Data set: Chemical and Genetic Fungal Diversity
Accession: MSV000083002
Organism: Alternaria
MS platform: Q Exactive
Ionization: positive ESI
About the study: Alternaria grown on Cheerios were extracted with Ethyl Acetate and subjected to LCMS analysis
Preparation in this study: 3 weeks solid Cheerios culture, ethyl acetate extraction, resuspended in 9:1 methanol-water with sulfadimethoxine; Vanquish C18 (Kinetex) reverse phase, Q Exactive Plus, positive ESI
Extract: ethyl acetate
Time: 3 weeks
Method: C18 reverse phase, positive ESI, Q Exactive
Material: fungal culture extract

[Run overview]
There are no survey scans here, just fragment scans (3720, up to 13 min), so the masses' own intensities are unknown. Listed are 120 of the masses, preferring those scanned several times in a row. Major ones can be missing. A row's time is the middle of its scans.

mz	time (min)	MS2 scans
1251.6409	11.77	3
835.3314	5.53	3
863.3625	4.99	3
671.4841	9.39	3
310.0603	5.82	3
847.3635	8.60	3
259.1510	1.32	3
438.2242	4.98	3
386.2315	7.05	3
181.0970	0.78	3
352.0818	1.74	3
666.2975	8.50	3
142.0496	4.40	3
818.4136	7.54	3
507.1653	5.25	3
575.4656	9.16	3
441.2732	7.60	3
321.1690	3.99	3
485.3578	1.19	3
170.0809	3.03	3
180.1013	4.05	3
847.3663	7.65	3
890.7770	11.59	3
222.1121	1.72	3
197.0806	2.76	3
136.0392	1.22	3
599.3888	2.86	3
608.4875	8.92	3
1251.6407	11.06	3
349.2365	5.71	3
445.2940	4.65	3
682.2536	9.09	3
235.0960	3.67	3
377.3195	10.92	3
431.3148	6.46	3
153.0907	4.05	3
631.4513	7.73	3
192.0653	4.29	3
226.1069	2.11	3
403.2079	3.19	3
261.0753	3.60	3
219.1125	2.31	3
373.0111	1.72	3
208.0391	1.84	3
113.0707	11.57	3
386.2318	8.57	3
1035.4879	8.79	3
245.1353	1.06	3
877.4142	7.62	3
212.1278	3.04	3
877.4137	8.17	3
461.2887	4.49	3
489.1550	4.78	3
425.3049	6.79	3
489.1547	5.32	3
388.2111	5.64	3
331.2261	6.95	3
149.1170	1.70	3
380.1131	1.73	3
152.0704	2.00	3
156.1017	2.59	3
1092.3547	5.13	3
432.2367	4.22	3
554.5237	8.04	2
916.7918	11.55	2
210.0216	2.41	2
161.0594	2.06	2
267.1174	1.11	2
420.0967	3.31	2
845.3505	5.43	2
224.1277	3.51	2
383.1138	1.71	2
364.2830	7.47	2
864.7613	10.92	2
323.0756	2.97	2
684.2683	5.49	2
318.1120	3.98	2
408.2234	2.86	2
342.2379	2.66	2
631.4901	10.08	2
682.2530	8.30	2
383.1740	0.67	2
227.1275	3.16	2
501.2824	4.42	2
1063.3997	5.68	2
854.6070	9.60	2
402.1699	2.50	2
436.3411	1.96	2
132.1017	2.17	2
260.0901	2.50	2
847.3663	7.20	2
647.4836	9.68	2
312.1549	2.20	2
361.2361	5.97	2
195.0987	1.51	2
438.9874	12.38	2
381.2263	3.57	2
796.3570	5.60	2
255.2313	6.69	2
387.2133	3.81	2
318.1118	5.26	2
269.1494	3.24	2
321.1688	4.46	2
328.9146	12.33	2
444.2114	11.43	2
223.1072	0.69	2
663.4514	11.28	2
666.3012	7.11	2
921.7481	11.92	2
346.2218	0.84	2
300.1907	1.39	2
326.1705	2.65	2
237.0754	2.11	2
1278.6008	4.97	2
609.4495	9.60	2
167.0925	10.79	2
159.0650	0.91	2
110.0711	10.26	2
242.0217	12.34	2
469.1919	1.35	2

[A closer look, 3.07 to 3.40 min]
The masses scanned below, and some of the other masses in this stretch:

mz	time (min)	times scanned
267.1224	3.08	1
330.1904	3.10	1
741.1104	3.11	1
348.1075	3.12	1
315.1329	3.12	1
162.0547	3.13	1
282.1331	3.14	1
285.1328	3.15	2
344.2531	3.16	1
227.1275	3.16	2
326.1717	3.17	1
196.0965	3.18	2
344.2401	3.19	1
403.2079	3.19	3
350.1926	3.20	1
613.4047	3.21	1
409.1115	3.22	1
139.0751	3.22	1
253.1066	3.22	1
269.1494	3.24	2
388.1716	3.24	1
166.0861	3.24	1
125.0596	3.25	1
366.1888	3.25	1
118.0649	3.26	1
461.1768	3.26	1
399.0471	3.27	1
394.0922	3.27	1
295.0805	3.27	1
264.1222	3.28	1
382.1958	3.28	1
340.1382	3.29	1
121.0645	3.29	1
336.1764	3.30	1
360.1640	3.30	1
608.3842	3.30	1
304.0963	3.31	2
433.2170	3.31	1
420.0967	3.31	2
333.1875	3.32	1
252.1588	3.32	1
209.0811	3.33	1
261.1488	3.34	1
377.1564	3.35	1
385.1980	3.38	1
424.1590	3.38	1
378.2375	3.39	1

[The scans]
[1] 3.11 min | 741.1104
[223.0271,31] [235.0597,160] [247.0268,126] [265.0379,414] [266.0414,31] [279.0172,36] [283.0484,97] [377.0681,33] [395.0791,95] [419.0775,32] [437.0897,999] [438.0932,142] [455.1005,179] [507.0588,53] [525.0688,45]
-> Formula candidates: C34H29O17S+, score 0.87. The first would be C34H28O17S as [M+H]+. Assuming C34H29O17S+: fragments: 525.0688 C22H21O13S+, 507.0588 C22H19O12S+, 437.0897 C20H21O9S+, 395.0791 C18H19O8S+, 283.0484 C9H15O8S+, 265.0379 C9H13O7S+, 247.0268 C9H11O6S+, 235.0597 C12H11O5+.

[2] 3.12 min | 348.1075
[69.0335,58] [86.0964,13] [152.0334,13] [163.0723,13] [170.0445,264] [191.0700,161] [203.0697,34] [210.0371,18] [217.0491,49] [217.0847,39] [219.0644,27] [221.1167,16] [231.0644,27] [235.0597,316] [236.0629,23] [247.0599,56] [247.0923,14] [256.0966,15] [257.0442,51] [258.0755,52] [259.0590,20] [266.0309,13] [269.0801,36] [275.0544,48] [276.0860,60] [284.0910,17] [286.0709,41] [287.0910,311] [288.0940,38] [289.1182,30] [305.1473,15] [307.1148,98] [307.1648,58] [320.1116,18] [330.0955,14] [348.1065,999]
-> Best ion formula, uncertain: C17H18NO7+.
Peaks:
  m/z 69.0335 C4H5O+
  m/z 86.0964 C5H12N+
  m/z 152.0334 C7H6NO3+
  m/z 170.0445 C7H8NO4+
  m/z 191.0700 C11H11O3+
  m/z 203.0697 C12H11O3+
  m/z 217.0491 C12H9O4+
  m/z 217.0847 C13H13O3+
  m/z 219.0644 C12H11O4+
  m/z 231.0644 C13H11O4+
  m/z 235.0597 C12H11O5+
  m/z 247.0599 C13H11O5+
  m/z 256.0966 C15H14NO3+ (loss of C2H4O4)
  m/z 257.0442 C14H9O5+ (loss of C3H9NO2)
  m/z 258.0755 C14H12NO4+ (loss of C3H6O3)
  m/z 259.0590 C14H11O5+ (loss of C3H7NO2)
  m/z 269.0801 C16H13O4+ (loss of CH5NO3)
  m/z 275.0544 C14H11O6+ (loss of C3H7NO)
  m/z 276.0860 C14H14NO5+ (loss of C3H4O2)
  m/z 284.0910 C16H14NO4+ (loss of CH2O2 + H2O)
  m/z 286.0709 C15H12NO5+ (loss of C2H6O2)
  m/z 287.0910 C16H15O5+ (loss of CH3NO2)
  m/z 320.1116 C16H18NO6+ (loss of CO)
  m/z 330.0955 C17H16NO6+ (loss of H2O)
  m/z 348.1065 C17H18NO7+ (precursor)

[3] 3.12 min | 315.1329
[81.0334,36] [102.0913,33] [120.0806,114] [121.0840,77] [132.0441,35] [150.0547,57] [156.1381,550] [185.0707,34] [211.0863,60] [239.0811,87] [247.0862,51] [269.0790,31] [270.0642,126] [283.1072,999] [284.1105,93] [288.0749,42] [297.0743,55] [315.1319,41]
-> Best ion formula, uncertain: C17H19N2O4+.
Peaks:
  m/z 120.0806 C8H10N+
  m/z 150.0547 C8H8NO2+
  m/z 211.0863 C13H11N2O+
  m/z 239.0811 C14H11N2O2+ (loss of C3H8O2)
  m/z 247.0862 C16H11N2O+
  m/z 283.1072 C16H15N2O3+ (loss of CH4O)
  m/z 315.1319 C17H19N2O4+ (precursor)

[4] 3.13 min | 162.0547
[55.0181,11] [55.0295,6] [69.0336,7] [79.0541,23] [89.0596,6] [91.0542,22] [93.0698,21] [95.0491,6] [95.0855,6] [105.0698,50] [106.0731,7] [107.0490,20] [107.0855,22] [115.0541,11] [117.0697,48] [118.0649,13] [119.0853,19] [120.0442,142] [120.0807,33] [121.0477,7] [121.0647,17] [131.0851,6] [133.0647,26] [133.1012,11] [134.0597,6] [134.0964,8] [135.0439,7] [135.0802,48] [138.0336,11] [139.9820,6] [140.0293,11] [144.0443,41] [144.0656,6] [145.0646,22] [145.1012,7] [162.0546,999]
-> Best ion formula, uncertain: C9H8NO2+.

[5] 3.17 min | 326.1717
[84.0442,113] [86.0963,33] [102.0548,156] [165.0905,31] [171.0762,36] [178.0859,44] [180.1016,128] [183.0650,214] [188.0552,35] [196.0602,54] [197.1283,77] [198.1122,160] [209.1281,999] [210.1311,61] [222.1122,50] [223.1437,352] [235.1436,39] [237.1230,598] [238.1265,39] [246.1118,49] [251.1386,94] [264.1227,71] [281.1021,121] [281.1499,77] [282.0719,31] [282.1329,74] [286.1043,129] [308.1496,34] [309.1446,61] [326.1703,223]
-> Fragments with one fitting formula: 102.0548 C4H8NO2+, 84.0442 C4H6NO+.

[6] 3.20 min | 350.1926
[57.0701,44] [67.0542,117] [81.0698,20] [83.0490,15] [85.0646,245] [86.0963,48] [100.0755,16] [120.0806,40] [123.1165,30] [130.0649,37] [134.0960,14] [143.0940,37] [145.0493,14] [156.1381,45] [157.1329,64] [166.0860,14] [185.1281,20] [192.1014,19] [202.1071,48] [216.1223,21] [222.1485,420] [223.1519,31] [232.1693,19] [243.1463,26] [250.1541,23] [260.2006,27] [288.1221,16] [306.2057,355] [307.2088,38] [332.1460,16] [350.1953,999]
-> Fragments with one fitting formula: 157.1329 C8H17N2O+, 156.1381 C9H18NO+, 130.0649 C9H8N+, 123.1165 C9H15+, 120.0806 C8H10N+, 86.0963 C5H12N+, 85.0646 C5H9O+, 67.0542 C5H7+, 57.0701 C4H9+.

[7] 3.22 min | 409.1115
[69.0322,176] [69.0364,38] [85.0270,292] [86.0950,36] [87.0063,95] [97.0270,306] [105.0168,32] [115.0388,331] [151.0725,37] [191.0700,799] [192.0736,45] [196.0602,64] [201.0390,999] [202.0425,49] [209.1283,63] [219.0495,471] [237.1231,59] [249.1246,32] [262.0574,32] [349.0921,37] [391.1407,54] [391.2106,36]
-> Best ion formula, uncertain: C19H21O10+. This scan alone may not settle the call.
Peaks:
  m/z 115.0388 C5H7O3+
  m/z 191.0700 C11H11O3+
  m/z 201.0390 C8H9O6+
  m/z 219.0495 C8H11O7+

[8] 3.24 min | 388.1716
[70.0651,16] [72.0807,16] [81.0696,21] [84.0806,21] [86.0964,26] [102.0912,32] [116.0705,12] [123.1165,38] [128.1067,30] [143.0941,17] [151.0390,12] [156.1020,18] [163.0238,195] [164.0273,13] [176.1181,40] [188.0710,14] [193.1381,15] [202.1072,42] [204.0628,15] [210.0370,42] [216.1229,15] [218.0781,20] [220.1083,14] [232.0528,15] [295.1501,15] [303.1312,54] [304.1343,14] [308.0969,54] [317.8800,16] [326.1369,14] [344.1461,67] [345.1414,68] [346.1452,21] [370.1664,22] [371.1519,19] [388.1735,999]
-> Best ion formula, uncertain: C19H27NNaO6+. Another ion of the same compound would help confirm this.
Peaks:
  m/z 70.0651 C4H8N+
  m/z 72.0807 C4H10N+
  m/z 81.0696 C6H9+
  m/z 84.0806 C5H10N+
  m/z 86.0964 C5H12N+
  m/z 102.0912 C5H12NO+
  m/z 116.0705 C5H10NO2+
  m/z 123.1165 C9H15+
  m/z 128.1067 C7H14NO+
  m/z 151.0390 C8H7O3+
  m/z 156.1020 C8H14NO2+
  m/z 163.0238 C5H7O6+
  m/z 188.0710 C11H10NO2+
  m/z 202.1072 C9H16NO4+
  m/z 204.0628 C9H11NNaO3+
  m/z 210.0370 C7H9NNaO5+
  m/z 216.1229 C10H18NO4+
  m/z 218.0781 C10H13NNaO3+
  m/z 220.1083 C14H15NNa+
  m/z 295.1501 C14H24NaO5+ (loss of C5H3NO)
  m/z 344.1461 C17H23NNaO5+ (loss of C2H4O)
  m/z 388.1735 C19H27NNaO6+ (precursor)

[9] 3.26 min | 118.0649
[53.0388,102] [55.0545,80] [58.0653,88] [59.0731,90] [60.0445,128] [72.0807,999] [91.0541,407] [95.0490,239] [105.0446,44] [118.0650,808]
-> Best ion formula, uncertain: C8H8N+.

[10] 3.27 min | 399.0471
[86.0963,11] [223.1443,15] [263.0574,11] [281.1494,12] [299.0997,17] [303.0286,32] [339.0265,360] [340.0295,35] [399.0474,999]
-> Likely formula C15H18Cl2N2O5 ([M+Na]+, ion C15H18Cl2N2NaO5+). Another ion of the same compound would help confirm this.
Peaks:
  m/z 299.0997 C14H16N2NaO4+ (loss of CH2Cl2O)
  m/z 303.0286 C12H13Cl2N2O3+ (loss of C3H5NaO2)
  m/z 339.0265 C13H14Cl2N2NaO3+ (loss of C2H4O2)
  m/z 399.0474 C15H18Cl2N2NaO5+ (precursor)

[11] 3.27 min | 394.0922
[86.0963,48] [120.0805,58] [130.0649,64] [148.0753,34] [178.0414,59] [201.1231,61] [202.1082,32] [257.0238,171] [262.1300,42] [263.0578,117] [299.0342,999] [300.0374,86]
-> Comes out with scan 10, and the two masses fit one molecule, C15H18Cl2N2O5, as [M+Na]+ there and [M+NH4]+ here. So this ion is probably C15H22Cl2N3O5+.
Peaks:
  m/z 86.0963 C5H12N+
  m/z 120.0805 C8H10N+
  m/z 130.0649 C9H8N+
  m/z 178.0414 C10H9ClN+
  m/z 201.1231 C9H17N2O3+
  m/z 257.0238 C11H11Cl2N2O+
  m/z 263.0578 C13H12ClN2O2+
  m/z 299.0342 C13H13Cl2N2O2+
Candidates for C15H18Cl2N2O5 [M+NH4]+, with the chance of each:
  CC(=O)Nc1ccc(C(O)C(COC(C)=O)NC(=O)C(Cl)Cl)cc1 (in silico): 0.20
  none of these: 0.80

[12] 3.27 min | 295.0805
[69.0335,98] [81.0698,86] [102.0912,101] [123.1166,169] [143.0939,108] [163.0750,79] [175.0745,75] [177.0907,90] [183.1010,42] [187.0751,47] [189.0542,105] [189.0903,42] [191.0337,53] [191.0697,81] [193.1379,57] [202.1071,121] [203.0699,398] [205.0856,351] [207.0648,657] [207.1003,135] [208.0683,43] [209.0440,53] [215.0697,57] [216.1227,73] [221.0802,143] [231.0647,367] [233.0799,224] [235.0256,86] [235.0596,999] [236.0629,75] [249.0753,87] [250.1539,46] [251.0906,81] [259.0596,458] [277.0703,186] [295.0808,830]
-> Ion formula C14H15O7+; adduct and structure open.
Peaks:
  m/z 69.0335 C4H5O+
  m/z 81.0698 C6H9+
  m/z 163.0750 C10H11O2+
  m/z 175.0745 C11H11O2+
  m/z 177.0907 C11H13O2+
  m/z 187.0751 C12H11O2+
  m/z 189.0542 C11H9O3+
  m/z 189.0903 C12H13O2+
  m/z 191.0337 C10H7O4+
  m/z 191.0697 C11H11O3+
  m/z 203.0699 C12H11O3+ (loss of C2H4O4)
  m/z 205.0856 C12H13O3+ (loss of C2H2O4)
  m/z 207.0648 C11H11O4+ (loss of C3H4O3)
  m/z 207.1003 C12H15O3+ (loss of C2O4)
  m/z 209.0440 C10H9O5+ (loss of C4H6O2)
  m/z 215.0697 C13H11O3+ (loss of CH4O4)
  m/z 221.0802 C12H13O4+ (loss of C2H2O3)
  m/z 231.0647 C13H11O4+ (loss of CH2O2 + H2O)
  m/z 233.0799 C13H13O4+ (loss of CH2O3)
  m/z 235.0596 C12H11O5+ (loss of C2H4O2)
  m/z 249.0753 C13H13O5+ (loss of CH2O2)
  m/z 251.0906 C13H15O5+ (loss of CO2)
  m/z 259.0596 C14H11O5+ (loss of 2 H2O)
  m/z 277.0703 C14H13O6+ (loss of H2O)
  m/z 295.0808 C14H15O7+ (precursor)

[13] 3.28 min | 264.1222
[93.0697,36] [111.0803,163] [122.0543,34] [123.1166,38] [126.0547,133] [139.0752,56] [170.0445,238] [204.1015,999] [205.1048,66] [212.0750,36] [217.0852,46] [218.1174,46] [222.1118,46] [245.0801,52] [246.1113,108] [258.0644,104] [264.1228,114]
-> Likely formula C14H17NO4 ([M+H]+, ion C14H18NO4+).
Peaks:
  m/z 111.0803 C7H11O+
  m/z 126.0547 C6H8NO2+
  m/z 139.0752 C8H11O2+
  m/z 170.0445 C7H8NO4+ (loss of C7H10)
  m/z 204.1015 C12H14NO2+ (loss of C2H4O2)
  m/z 217.0852 C13H13O3+ (loss of CH5NO)
  m/z 218.1174 C13H16NO2+ (loss of CH2O2)
  m/z 222.1118 C12H16NO3+ (loss of C2H2O)
  m/z 246.1113 C14H16NO3+ (loss of H2O)
  m/z 264.1228 C14H18NO4+ (precursor)

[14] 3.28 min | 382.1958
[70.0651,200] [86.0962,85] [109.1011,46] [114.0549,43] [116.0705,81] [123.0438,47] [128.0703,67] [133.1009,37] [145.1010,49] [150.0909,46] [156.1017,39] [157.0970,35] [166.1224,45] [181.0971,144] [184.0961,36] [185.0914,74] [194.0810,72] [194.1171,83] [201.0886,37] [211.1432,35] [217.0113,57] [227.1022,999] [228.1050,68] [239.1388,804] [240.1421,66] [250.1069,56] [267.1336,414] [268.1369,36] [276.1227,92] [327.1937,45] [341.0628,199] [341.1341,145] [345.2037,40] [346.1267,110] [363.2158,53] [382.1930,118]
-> Formula candidates: C18H28N3O6+, score 0.69. The first would be C18H27N3O6 as [M+H]+. Assuming C18H28N3O6+: peaks explained: 276.1227 C15H18NO4+, 267.1336 C13H19N2O4+, 250.1069 C13H16NO4+, 239.1388 C12H19N2O3+, 227.1022 C10H15N2O4+, 194.1171 C11H16NO2+, 194.0810 C10H12NO3+, 185.0914 C8H13N2O3+, 181.0971 C9H13N2O2+, 166.1224 C10H16NO+, 150.0909 C9H12NO+, 145.1010 C11H13+, 128.0703 C6H10NO2+, 123.0438 C7H7O2+, 116.0705 C5H10NO2+, 114.0549 C5H8NO2+, 109.1011 C8H13+, 86.0962 C5H12N+, 70.0651 C4H8N+.

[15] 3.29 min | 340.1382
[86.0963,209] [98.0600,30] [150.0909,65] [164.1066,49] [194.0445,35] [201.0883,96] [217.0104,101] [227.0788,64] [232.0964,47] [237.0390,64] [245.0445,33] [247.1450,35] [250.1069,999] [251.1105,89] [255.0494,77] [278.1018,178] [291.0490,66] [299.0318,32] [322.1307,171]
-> Likely formula C16H21NO7 ([M+H]+, ion C16H22NO7+).
Peaks:
  m/z 86.0963 C5H12N+
  m/z 150.0909 C9H12NO+
  m/z 164.1066 C10H14NO+
  m/z 232.0964 C13H14NO3+
  m/z 237.0390 C11H9O6+
  m/z 250.1069 C13H16NO4+ (loss of C3H6O3)
  m/z 255.0494 C11H11O7+ (loss of C5H11N)
  m/z 278.1018 C14H16NO5+ (loss of C2H6O2)

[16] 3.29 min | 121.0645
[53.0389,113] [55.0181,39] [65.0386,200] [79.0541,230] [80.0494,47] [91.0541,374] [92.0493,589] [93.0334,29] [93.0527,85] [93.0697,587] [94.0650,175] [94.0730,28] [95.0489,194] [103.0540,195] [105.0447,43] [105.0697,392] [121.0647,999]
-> Ion formula C8H9O+; adduct and structure open.
Peaks:
  m/z 53.0389 C4H5+ (loss of C4H4O)
  m/z 55.0181 C3H3O+ (loss of C5H6)
  m/z 65.0386 C5H5+ (loss of C3H4O)
  m/z 79.0541 C6H7+ (loss of C2H2O)
  m/z 91.0541 C7H7+ (loss of CH2O)
  m/z 93.0334 C6H5O+ (loss of C2H4)
  m/z 93.0697 C7H9+ (loss of CO)
  m/z 95.0489 C6H7O+ (loss of C2H2)
  m/z 103.0540 C8H7+ (loss of H2O)
  m/z 121.0647 C8H9O+ (precursor)

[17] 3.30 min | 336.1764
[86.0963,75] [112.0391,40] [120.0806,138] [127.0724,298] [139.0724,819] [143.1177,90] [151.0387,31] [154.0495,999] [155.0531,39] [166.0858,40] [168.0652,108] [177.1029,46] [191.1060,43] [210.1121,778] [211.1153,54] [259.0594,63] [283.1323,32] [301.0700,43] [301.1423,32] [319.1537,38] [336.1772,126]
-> Fragments with one fitting formula: 168.0652 C8H10NO3+, 154.0495 C7H8NO3+, 143.1177 C7H15N2O+, 120.0806 C8H10N+, 86.0963 C5H12N+.

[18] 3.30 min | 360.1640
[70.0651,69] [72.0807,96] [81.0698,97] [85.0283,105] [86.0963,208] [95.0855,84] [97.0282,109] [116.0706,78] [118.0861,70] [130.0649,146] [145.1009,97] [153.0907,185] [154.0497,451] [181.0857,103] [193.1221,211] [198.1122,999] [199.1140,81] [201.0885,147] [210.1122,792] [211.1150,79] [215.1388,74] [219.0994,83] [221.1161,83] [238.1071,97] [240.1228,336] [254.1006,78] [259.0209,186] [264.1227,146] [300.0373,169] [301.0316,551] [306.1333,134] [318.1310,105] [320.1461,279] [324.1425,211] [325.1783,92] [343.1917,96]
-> Likely formula C16H25NO8 ([M+H]+, ion C16H26NO8+).
Peaks:
  m/z 70.0651 C4H8N+
  m/z 72.0807 C4H10N+
  m/z 81.0698 C6H9+
  m/z 85.0283 C4H5O2+
  m/z 86.0963 C5H12N+
  m/z 95.0855 C7H11+
  m/z 97.0282 C5H5O2+
  m/z 116.0706 C5H10NO2+
  m/z 118.0861 C5H12NO2+
  m/z 130.0649 C9H8N+
  m/z 145.1009 C11H13+
  m/z 153.0907 C9H13O2+
  m/z 154.0497 C7H8NO3+
  m/z 181.0857 C10H13O3+
  m/z 193.1221 C12H17O2+
  m/z 198.1122 C10H16NO3+
  m/z 210.1122 C11H16NO3+
  m/z 221.1161 C13H17O3+
  m/z 238.1071 C12H16NO4+
  m/z 240.1228 C12H18NO4+
  m/z 264.1227 C14H18NO4+
  m/z 306.1333 C16H20NO5+ (loss of 3 H2O)
  m/z 318.1310 C14H22O8+•
  m/z 324.1425 C16H22NO6+ (loss of 2 H2O)

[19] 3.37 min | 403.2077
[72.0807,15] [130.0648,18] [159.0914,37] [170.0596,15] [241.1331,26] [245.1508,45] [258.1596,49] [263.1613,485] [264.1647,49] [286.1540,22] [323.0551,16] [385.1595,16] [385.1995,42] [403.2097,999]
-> Likely formula C21H32O6 ([M+Na]+, ion C21H32NaO6+).
Peaks:
  m/z 245.1508 C14H22NaO2+
  m/z 263.1613 C14H24NaO3+
  m/z 403.2097 C21H32NaO6+ (precursor)

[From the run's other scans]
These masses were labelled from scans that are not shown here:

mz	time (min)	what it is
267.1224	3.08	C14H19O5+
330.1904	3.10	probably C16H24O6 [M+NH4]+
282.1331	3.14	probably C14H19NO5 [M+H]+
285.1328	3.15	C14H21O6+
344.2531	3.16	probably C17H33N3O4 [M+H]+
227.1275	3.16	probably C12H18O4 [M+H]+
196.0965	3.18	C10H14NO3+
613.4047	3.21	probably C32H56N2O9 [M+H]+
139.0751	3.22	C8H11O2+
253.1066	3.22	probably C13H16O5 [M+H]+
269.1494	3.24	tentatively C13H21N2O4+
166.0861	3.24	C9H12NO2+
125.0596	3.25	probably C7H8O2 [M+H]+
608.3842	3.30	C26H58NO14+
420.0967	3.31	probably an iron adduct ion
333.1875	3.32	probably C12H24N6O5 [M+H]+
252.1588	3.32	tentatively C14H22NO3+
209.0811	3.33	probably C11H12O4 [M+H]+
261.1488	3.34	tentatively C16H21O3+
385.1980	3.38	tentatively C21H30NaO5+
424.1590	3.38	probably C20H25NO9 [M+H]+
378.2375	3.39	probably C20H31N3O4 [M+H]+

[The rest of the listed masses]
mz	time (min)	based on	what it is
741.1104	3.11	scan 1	unassigned
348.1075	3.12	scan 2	tentatively C17H18NO7+
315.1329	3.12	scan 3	tentatively C17H19N2O4+
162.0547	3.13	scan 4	tentatively C9H8NO2+
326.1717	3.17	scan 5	unassigned
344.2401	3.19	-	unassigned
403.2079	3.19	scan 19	probably C21H32O6 [M+Na]+
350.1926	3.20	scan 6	unassigned
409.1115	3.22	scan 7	tentatively C19H21O10+
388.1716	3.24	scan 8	tentatively C19H27NNaO6+
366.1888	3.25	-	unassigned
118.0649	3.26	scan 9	tentatively C8H8N+
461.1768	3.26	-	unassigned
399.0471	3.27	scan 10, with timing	probably [M+Na]+ of the molecule that gives 394.0922 (C15H18Cl2N2O5)
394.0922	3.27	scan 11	probably C15H18Cl2N2O5 [M+NH4]+
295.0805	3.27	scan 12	C14H15O7+
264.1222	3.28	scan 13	probably C14H17NO4 [M+H]+
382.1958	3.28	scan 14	unassigned
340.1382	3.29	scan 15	probably C16H21NO7 [M+H]+
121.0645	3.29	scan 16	C8H9O+
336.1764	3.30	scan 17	unassigned
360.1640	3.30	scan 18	probably C16H25NO8 [M+H]+
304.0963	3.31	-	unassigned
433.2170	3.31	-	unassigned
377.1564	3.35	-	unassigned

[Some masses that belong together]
- At 3.27 min, 2 masses probably come from one molecule, C15H18Cl2N2O5: 394.0922 [M+NH4]+ and 399.0471 [M+Na]+.